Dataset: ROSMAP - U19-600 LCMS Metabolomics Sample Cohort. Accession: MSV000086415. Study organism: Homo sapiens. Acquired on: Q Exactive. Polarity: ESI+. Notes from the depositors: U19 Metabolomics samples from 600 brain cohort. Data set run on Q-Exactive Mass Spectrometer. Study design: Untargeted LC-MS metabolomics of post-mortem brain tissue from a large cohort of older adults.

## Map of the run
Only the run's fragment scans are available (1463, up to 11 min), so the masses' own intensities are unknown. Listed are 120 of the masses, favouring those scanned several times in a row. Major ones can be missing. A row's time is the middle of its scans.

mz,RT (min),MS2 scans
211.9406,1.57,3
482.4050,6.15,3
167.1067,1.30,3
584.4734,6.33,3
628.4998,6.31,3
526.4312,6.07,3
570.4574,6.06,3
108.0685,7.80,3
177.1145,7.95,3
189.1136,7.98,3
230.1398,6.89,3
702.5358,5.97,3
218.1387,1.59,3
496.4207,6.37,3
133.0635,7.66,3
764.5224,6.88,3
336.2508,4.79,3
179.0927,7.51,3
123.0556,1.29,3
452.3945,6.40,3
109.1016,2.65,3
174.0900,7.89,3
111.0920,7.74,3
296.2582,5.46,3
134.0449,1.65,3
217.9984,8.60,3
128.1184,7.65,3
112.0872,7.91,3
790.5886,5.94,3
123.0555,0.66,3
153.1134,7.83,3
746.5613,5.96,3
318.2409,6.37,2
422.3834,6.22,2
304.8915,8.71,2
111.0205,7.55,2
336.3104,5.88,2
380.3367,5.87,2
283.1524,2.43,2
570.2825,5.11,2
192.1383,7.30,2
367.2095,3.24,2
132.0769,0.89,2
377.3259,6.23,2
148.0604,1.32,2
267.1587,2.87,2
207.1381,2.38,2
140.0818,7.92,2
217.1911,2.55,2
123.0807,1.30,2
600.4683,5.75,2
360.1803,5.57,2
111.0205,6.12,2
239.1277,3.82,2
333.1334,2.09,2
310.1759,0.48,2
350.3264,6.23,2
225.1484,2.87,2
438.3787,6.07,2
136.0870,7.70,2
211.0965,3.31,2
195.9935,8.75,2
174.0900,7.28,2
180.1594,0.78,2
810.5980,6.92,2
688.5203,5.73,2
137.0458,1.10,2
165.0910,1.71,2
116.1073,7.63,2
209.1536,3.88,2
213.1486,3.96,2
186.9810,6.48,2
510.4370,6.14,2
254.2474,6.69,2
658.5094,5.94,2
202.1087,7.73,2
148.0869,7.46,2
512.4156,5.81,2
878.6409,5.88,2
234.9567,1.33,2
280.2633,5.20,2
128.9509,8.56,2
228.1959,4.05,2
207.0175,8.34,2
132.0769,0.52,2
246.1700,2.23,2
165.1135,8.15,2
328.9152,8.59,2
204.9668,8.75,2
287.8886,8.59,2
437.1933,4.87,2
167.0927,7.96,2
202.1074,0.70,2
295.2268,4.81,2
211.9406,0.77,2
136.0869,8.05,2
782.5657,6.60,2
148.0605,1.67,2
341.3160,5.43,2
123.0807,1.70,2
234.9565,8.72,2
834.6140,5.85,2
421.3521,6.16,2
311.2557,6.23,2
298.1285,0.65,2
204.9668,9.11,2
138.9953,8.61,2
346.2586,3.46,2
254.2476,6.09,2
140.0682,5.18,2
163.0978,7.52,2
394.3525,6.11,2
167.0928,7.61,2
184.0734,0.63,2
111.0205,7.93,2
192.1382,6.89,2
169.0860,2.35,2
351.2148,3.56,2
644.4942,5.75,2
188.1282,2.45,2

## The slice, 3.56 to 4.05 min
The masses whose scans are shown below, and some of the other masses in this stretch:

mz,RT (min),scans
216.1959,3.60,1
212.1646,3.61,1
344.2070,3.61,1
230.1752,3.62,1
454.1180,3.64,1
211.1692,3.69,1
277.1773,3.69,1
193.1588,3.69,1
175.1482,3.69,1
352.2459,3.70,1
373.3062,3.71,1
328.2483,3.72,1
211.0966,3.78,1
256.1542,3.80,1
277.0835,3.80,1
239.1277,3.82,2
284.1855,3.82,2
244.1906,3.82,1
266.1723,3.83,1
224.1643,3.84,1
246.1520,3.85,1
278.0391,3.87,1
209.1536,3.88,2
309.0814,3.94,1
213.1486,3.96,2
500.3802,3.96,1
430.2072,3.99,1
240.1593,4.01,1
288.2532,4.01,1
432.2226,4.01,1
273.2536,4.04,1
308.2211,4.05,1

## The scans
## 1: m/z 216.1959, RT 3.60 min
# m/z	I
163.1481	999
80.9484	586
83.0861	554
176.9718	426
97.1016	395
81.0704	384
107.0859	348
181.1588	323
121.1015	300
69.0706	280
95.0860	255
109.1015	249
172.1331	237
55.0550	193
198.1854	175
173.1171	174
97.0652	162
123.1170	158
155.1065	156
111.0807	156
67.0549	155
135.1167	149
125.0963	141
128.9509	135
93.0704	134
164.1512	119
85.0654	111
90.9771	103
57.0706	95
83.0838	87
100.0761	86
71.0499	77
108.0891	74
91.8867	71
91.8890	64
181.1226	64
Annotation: Composition C12H26NO2+; not identified further. (p = 0.99).
Peak assignments:
  m/z 198.1854 C12H24NO+ loss of H2O
  m/z 181.1588 C12H21O+ loss of H2O + NH3
  m/z 172.1331 C9H18NO2+ loss of C3H8
  m/z 163.1481 C12H19+ loss of 2 H2O + NH3
  m/z 135.1167 C10H15+
  m/z 123.1170 C9H15+
  m/z 121.1015 C9H13+
  m/z 111.0807 C7H11O+
  m/z 109.1015 C8H13+
  m/z 107.0859 C8H11+
  m/z 97.1016 C7H13+
  m/z 97.0652 C6H9O+
  m/z 95.0860 C7H11+
  m/z 93.0704 C7H9+
  m/z 85.0654 C5H9O+
  m/z 83.0861 C6H11+
  m/z 81.0704 C6H9+
  m/z 71.0499 C4H7O+
  m/z 69.0706 C5H9+
  m/z 67.0549 C5H7+
  m/z 57.0706 C4H9+
  m/z 55.0550 C4H7+

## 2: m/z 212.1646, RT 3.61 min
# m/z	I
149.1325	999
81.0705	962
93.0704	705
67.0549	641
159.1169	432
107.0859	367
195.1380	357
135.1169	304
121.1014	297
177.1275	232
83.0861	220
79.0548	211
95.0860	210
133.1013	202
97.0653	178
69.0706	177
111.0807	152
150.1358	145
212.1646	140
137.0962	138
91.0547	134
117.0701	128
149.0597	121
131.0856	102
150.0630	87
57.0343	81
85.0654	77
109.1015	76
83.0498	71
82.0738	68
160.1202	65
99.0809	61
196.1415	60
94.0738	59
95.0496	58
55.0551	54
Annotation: Composition C12H22NO2+; not identified further. (p = 1.00).
Peak assignments:
  m/z 212.1646 precursor
  m/z 195.1380 C12H19O2+ loss of NH3
  m/z 177.1275 C12H17O+ loss of H2O + NH3
  m/z 159.1169 C12H15+ loss of 2 H2O + NH3
  m/z 149.1325 C11H17+ loss of CH5NO2
  m/z 137.0962 C9H13O+ loss of C3H9NO
  m/z 135.1169 C10H15+ loss of C2H7NO2
  m/z 133.1013 C10H13+
  m/z 131.0856 C10H11+
  m/z 121.1014 C9H13+ loss of C3H9NO2
  m/z 117.0701 C9H9+
  m/z 111.0807 C7H11O+
  m/z 109.1015 C8H13+
  m/z 107.0859 C8H11+
  m/z 99.0809 C6H11O+
  m/z 97.0653 C6H9O+
  m/z 95.0860 C7H11+
  m/z 95.0496 C6H7O+
  m/z 93.0704 C7H9+
  m/z 91.0547 C7H7+
  m/z 85.0654 C5H9O+
  m/z 83.0861 C6H11+
  m/z 83.0498 C5H7O+
  m/z 81.0705 C6H9+
  m/z 79.0548 C6H7+
  m/z 69.0706 C5H9+
  m/z 67.0549 C5H7+
  m/z 57.0343 C3H5O+
  m/z 55.0551 C4H7+

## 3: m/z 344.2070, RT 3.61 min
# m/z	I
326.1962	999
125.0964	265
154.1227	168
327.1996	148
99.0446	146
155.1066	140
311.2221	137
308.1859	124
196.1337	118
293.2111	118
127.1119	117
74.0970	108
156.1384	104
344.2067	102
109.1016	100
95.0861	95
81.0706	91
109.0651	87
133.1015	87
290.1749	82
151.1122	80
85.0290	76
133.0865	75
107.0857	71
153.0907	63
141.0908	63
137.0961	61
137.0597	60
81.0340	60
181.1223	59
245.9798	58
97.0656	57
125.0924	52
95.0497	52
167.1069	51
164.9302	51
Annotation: Tentative composition C17H30NO6+. (p = 0.80).
Peak assignments:
  m/z 344.2067 precursor
  m/z 326.1962 C17H28NO5+ loss of H2O
  m/z 308.1859 C17H26NO4+ loss of 2 H2O
  m/z 290.1749 C17H24NO3+ loss of 3 H2O
  m/z 196.1337 C11H18NO2+
  m/z 181.1223 C11H17O2+
  m/z 167.1069 C10H15O2+
  m/z 156.1384 C9H18NO+
  m/z 155.1066 C9H15O2+
  m/z 154.1227 C9H16NO+
  m/z 153.0907 C9H13O2+
  m/z 151.1122 C10H15O+
  m/z 141.0908 C8H13O2+
  m/z 137.0961 C9H13O+
  m/z 137.0597 C8H9O2+
  m/z 133.1015 C10H13+
  m/z 133.0865 C6H13O3+
  m/z 127.1119 C8H15O+
  m/z 125.0964 C8H13O+
  m/z 109.1016 C8H13+
  m/z 109.0651 C7H9O+
  m/z 107.0857 C8H11+
  m/z 99.0446 C5H7O2+
  m/z 97.0656 C6H9O+
  m/z 95.0861 C7H11+
  m/z 95.0497 C6H7O+
  m/z 85.0290 C4H5O2+
  m/z 81.0706 C6H9+
  m/z 81.0340 C5H5O+
  m/z 74.0970 C4H12N+

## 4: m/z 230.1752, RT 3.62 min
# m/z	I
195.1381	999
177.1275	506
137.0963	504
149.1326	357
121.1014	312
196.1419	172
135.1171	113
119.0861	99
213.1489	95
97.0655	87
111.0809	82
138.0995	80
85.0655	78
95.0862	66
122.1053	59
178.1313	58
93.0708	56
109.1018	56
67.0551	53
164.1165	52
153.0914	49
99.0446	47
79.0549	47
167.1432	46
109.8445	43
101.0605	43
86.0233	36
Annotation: C12H24NO3+; most likely C12H20O3 as [M+NH4]+. No structure assigned. (p = 0.94). Likely class: Lactones.
Peak assignments:
  m/z 213.1489 C12H21O3+ loss of NH3
  m/z 195.1381 C12H19O2+ loss of H2O + NH3
  m/z 177.1275 C12H17O+ loss of 2 H2O + NH3
  m/z 167.1432 C11H19O+ loss of CH5NO2
  m/z 153.0914 C9H13O2+
  m/z 149.1326 C11H17+
  m/z 137.0963 C9H13O+
  m/z 135.1171 C10H15+
  m/z 121.1014 C9H13+
  m/z 119.0861 C9H11+
  m/z 111.0809 C7H11O+
  m/z 109.1018 C8H13+
  m/z 101.0605 C5H9O2+
  m/z 99.0446 C5H7O2+
  m/z 97.0655 C6H9O+
  m/z 95.0862 C7H11+
  m/z 93.0708 C7H9+
  m/z 85.0655 C5H9O+
  m/z 79.0549 C6H7+
  m/z 67.0551 C5H7+

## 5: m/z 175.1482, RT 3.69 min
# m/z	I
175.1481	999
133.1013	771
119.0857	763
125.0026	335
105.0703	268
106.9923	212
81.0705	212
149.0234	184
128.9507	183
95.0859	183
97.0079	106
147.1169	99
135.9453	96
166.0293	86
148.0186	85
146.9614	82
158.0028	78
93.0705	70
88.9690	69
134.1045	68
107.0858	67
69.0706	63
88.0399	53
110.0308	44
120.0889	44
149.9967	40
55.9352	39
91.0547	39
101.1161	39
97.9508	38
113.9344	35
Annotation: Composition C13H19+; not identified further. (p = 1.00).
Peak assignments:
  m/z 175.1481 precursor
  m/z 147.1169 C11H15+ loss of C2H4
  m/z 133.1013 C10H13+ loss of C3H6
  m/z 119.0857 C9H11+ loss of C4H8
  m/z 107.0858 C8H11+ loss of C5H8
  m/z 105.0703 C8H9+ loss of C5H10
  m/z 95.0859 C7H11+ loss of C6H8
  m/z 93.0705 C7H9+ loss of C6H10
  m/z 91.0547 C7H7+ loss of C6H12
  m/z 81.0705 C6H9+ loss of C7H10
  m/z 69.0706 C5H9+

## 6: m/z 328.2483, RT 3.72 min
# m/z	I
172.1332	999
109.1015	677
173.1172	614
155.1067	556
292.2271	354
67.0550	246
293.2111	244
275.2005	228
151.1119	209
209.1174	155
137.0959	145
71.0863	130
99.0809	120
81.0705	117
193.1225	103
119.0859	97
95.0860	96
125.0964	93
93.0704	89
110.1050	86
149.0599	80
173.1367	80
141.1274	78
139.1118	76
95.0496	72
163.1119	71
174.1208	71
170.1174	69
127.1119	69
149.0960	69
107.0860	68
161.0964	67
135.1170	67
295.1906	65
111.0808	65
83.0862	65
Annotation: Composition C18H34NO4+; not identified further. (p = 1.00).
Peak assignments:
  m/z 293.2111 C18H29O3+ loss of H2O + NH3
  m/z 292.2271 C18H30NO2+ loss of 2 H2O
  m/z 275.2005 C18H27O2+ loss of 2 H2O + NH3
  m/z 173.1172 C9H17O3+
  m/z 172.1332 C9H18NO2+
  m/z 170.1174 C9H16NO2+
  m/z 163.1119 C11H15O+
  m/z 161.0964 C11H13O+
  m/z 155.1067 C9H15O2+
  m/z 151.1119 C10H15O+
  m/z 149.0960 C10H13O+
  m/z 149.0599 C9H9O2+
  m/z 141.1274 C9H17O+
  m/z 139.1118 C9H15O+
  m/z 137.0959 C9H13O+
  m/z 135.1170 C10H15+
  m/z 127.1119 C8H15O+
  m/z 125.0964 C8H13O+
  m/z 119.0859 C9H11+
  m/z 111.0808 C7H11O+
  m/z 109.1015 C8H13+
  m/z 107.0860 C8H11+
  m/z 99.0809 C6H11O+
  m/z 95.0860 C7H11+
  m/z 95.0496 C6H7O+
  m/z 93.0704 C7H9+
  m/z 83.0862 C6H11+
  m/z 81.0705 C6H9+
  m/z 71.0863 C5H11+
  m/z 67.0550 C5H7+

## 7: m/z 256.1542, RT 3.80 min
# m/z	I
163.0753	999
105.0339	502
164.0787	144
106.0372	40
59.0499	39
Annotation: C13H22NO4+; most likely C13H18O4 as [M+NH4]+. No structure assigned. (p = 0.99). Likely class: Benzene and substituted derivatives.
Peak assignments:
  m/z 163.0753 C10H11O2+
  m/z 105.0339 C7H5O+
Chance of each structure for C13H18O4 [M+NH4]+:
  1-(1-hydroxypropan-2-yloxy)propan-2-yl benzoate, CC(CO)OCC(C)OC(=O)c1ccccc1 (13%)
  1-(2-hydroxypropoxy)propan-2-yl benzoate, CC(O)COCC(C)OC(=O)c1ccccc1 (10%)
  2-(2-hydroxypropoxy)propyl benzoate, CC(O)COC(C)COC(=O)c1ccccc1 (8%)
  2-(1-hydroxypropan-2-yloxy)propyl benzoate, CC(CO)OC(C)COC(=O)c1ccccc1 (5%)
  something else (64%)

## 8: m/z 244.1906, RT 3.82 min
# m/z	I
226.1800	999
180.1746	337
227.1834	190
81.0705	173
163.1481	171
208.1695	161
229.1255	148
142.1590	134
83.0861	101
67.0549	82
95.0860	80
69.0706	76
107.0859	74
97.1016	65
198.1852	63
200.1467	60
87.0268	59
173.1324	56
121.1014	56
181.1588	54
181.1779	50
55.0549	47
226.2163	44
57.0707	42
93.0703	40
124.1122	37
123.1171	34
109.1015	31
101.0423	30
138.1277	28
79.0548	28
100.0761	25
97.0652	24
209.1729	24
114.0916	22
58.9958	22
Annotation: C13H26NO3+; most likely C13H25NO3 as [M+H]+. No structure assigned. (p = 0.96). Likely class: Fatty Acyls.
Peak assignments:
  m/z 226.1800 C13H24NO2+ loss of H2O
  m/z 208.1695 C13H22NO+ loss of 2 H2O
  m/z 198.1852 C12H24NO+ loss of CH2O2
  m/z 181.1588 C12H21O+ loss of CH5NO2
  m/z 180.1746 C12H22N+ loss of CH2O2 + H2O
  m/z 173.1324 C13H17+
  m/z 163.1481 C12H19+
  m/z 142.1590 C9H20N+
  m/z 121.1014 C9H13+
  m/z 107.0859 C8H11+
  m/z 97.1016 C7H13+
  m/z 95.0860 C7H11+
  m/z 93.0703 C7H9+
  m/z 83.0861 C6H11+
  m/z 81.0705 C6H9+
  m/z 69.0706 C5H9+
  m/z 67.0549 C5H7+
  m/z 57.0707 C4H9+
  m/z 55.0549 C4H7+
Chance of each structure for C13H25NO3 [M+H]+:
  13-amino-13-oxotridecanoic acid, NC(=O)CCCCCCCCCCCC(=O)O (in silico) (21%)
  something else (79%)

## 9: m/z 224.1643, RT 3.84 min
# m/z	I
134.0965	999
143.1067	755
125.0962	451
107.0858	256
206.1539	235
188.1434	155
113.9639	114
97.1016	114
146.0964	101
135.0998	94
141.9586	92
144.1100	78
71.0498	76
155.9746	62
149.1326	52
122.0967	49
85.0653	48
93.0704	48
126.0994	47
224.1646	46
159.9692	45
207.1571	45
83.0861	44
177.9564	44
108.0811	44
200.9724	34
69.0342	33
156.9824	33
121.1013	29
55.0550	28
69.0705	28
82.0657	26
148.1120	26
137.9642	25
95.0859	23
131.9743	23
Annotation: Composition C13H22NO2+; not identified further. (p = 1.00).
Peak assignments:
  m/z 224.1646 precursor
  m/z 206.1539 C13H20NO+ loss of H2O
  m/z 188.1434 C13H18N+ loss of 2 H2O
  m/z 149.1326 C11H17+ loss of C2H5NO2
  m/z 146.0964 C10H12N+
  m/z 143.1067 C8H15O2+ loss of C5H7N
  m/z 134.0965 C9H12N+ loss of C4H10O2
  m/z 125.0962 C8H13O+ loss of C5H9NO
  m/z 122.0967 C8H12N+
  m/z 108.0811 C7H10N+
  m/z 107.0858 C8H11+
  m/z 97.1016 C7H13+
  m/z 93.0704 C7H9+
  m/z 85.0653 C5H9O+
  m/z 83.0861 C6H11+
  m/z 71.0498 C4H7O+

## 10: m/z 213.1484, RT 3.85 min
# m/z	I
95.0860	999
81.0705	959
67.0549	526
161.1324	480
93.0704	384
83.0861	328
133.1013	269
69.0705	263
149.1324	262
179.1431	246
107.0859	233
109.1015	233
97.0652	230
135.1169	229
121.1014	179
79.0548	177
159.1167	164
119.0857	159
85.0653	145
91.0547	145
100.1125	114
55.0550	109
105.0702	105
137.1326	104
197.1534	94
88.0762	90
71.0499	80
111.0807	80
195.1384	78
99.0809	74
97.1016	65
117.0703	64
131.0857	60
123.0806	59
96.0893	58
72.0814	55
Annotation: Composition C12H21O3+; not identified further. (p = 1.00).
Peak assignments:
  m/z 195.1384 C12H19O2+ loss of H2O
  m/z 159.1167 C12H15+ loss of 3 H2O
  m/z 149.1324 C11H17+ loss of CH2O2 + H2O
  m/z 137.1326 C10H17+ loss of C2H4O3
  m/z 135.1169 C10H15+ loss of C2H6O3
  m/z 133.1013 C10H13+
  m/z 131.0857 C10H11+
  m/z 123.0806 C8H11O+ loss of C4H10O2
  m/z 121.1014 C9H13+ loss of C3H8O3
  m/z 119.0857 C9H11+
  m/z 117.0703 C9H9+
  m/z 111.0807 C7H11O+
  m/z 109.1015 C8H13+
  m/z 107.0859 C8H11+
  m/z 105.0702 C8H9+
  m/z 99.0809 C6H11O+
  m/z 97.1016 C7H13+
  m/z 97.0652 C6H9O+
  m/z 95.0860 C7H11+
  m/z 93.0704 C7H9+
  m/z 91.0547 C7H7+
  m/z 85.0653 C5H9O+
  m/z 83.0861 C6H11+
  m/z 81.0705 C6H9+
  m/z 79.0548 C6H7+
  m/z 71.0499 C4H7O+
  m/z 69.0705 C5H9+
  m/z 67.0549 C5H7+
  m/z 55.0550 C4H7+
Chance of each structure for C12H22O4 [M+H-H2O]+:
  Dodecanedioic acid, O=C(O)CCCCCCCCCCC(=O)O (13%)
  something else (87%)

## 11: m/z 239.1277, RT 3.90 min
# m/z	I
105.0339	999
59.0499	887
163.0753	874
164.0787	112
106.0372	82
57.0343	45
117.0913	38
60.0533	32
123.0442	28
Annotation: Elutes with scan 7, and the two masses fit one molecule, C13H18O4, as [M+NH4]+ there and [M+H]+ here. That would make the ion C13H19O4+.
Peak assignments:
  m/z 163.0753 C10H11O2+ loss of C3H8O2
  m/z 105.0339 C7H5O+
  m/z 59.0499 C3H7O+
  m/z 57.0343 C3H5O+
Chance of each structure for C13H18O4 [M+H]+:
  1-(1-hydroxypropan-2-yloxy)propan-2-yl benzoate, CC(CO)OCC(C)OC(=O)c1ccccc1 (5%)
  3-(3-hydroxypropoxy)propyl benzoate, O=C(OCCCOCCCO)c1ccccc1 (4%)
  1-(2-hydroxypropoxy)propan-2-yl benzoate, CC(O)COCC(C)OC(=O)c1ccccc1 (3%)
  something else (88%)

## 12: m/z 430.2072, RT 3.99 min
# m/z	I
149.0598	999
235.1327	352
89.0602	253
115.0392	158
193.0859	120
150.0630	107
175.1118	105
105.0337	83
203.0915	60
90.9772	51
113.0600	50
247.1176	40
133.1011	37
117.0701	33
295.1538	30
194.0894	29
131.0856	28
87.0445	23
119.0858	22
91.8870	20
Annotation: C20H32NO9+; most likely C20H28O9 as [M+NH4]+. No structure assigned. (p = 0.98). Likely class: Benzene and substituted derivatives.
Peak assignments:
  m/z 235.1327 C14H19O3+
  m/z 203.0915 C9H15O5+
  m/z 193.0859 C11H13O3+
  m/z 175.1118 C12H15O+
  m/z 149.0598 C9H9O2+
  m/z 115.0392 C5H7O3+
  m/z 113.0600 C6H9O2+
  m/z 105.0337 C7H5O+
  m/z 89.0602 C4H9O2+
Chance of each structure for C20H28O9 [M+NH4]+:
  O=C(CCCC(=O)OCCOCCOC(=O)c1ccccc1)OCCOCCO (in silico) (12%)
  something else (88%)

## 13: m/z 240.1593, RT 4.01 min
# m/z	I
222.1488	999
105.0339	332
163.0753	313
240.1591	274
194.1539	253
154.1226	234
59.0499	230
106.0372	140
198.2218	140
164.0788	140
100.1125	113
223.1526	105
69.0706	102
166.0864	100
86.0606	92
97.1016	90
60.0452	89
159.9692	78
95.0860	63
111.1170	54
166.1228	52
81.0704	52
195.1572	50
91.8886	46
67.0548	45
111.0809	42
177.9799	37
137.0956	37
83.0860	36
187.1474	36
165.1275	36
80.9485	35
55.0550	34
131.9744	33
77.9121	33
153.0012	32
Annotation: Composition C13H22NO3+; not identified further. (p = 0.98).
Peak assignments:
  m/z 240.1591 precursor
  m/z 222.1488 C13H20NO2+ loss of H2O
  m/z 194.1539 C12H20NO+ loss of CH2O2
  m/z 166.1228 C10H16NO+ loss of C3H6O2
  m/z 166.0864 C9H12NO2+ loss of C4H10O
  m/z 163.0753 C10H11O2+
  m/z 154.1226 C9H16NO+ loss of C4H6O2
  m/z 111.1170 C8H15+
  m/z 111.0809 C7H11O+
  m/z 105.0339 C7H5O+
  m/z 100.1125 C6H14N+
  m/z 97.1016 C7H13+
  m/z 95.0860 C7H11+
  m/z 86.0606 C4H8NO+
  m/z 81.0704 C6H9+
  m/z 69.0706 C5H9+
  m/z 67.0548 C5H7+
  m/z 60.0452 C2H6NO+
  m/z 59.0499 C3H7O+

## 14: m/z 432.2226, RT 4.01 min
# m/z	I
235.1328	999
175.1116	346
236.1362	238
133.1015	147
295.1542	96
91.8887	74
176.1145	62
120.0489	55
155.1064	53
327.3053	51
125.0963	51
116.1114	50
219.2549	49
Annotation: C20H34NO9+; most likely C20H30O9 as [M+NH4]+. No structure assigned. (p = 0.97).
Peak assignments:
  m/z 295.1542 C16H23O5+
  m/z 235.1328 C14H19O3+
  m/z 175.1116 C12H15O+
  m/z 155.1064 C9H15O2+
  m/z 133.1015 C10H13+
  m/z 125.0963 C8H13O+

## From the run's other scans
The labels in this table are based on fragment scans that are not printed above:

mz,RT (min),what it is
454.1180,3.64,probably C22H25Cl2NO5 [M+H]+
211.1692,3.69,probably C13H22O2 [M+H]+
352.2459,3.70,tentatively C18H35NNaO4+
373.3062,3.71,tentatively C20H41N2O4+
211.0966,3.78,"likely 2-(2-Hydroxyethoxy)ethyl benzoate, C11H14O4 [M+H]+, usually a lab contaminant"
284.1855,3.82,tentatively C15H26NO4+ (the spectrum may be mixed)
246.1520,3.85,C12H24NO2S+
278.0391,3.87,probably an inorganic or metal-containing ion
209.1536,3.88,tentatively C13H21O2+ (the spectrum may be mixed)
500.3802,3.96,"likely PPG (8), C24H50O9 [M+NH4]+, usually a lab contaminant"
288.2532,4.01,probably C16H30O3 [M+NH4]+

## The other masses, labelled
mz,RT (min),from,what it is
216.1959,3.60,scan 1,C12H26NO2+
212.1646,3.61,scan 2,C12H22NO2+
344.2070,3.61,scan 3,tentatively C17H30NO6+
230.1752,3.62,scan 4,probably C12H20O3 [M+NH4]+
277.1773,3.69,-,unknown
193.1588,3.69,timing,probably [M+H-H2O]+ of the molecule that gives 211.1692 (C13H22O2)
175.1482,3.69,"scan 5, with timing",probably [M+H-2H2O]+ of the molecule that gives 211.1692 (C13H22O2)
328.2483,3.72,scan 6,C18H34NO4+
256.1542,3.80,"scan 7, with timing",probably [M+NH4]+ of the molecule that gives 239.1277 (C13H18O4)
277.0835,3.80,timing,probably [M+K]+ of the molecule that gives 239.1277 (C13H18O4)
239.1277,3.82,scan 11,probably C13H18O4 [M+H]+
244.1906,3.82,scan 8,probably C13H25NO3 [M+H]+
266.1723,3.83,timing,probably [M+Na]+ of the molecule that gives 244.1906 (C13H25NO3)
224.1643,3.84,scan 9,C13H22NO2+
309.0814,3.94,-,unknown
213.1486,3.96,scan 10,C12H21O3+
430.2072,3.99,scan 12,probably C20H28O9 [M+NH4]+
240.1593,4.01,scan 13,C13H22NO3+
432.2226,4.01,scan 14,probably C20H30O9 [M+NH4]+
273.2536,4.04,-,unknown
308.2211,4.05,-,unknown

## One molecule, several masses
- At 3.69 min, 3 masses probably come from one molecule, C13H22O2: 211.1692 [M+H]+, 193.1588 [M+H-H2O]+ and 175.1482 [M+H-2H2O]+.
- At 3.82 min, 3 masses probably come from one molecule, C13H18O4: 239.1277 [M+H]+, 256.1542 [M+NH4]+ and 277.0835 [M+K]+.
- At 3.82 min, 2 masses probably come from one molecule, C13H25NO3: 244.1906 [M+H]+ and 266.1723 [M+Na]+.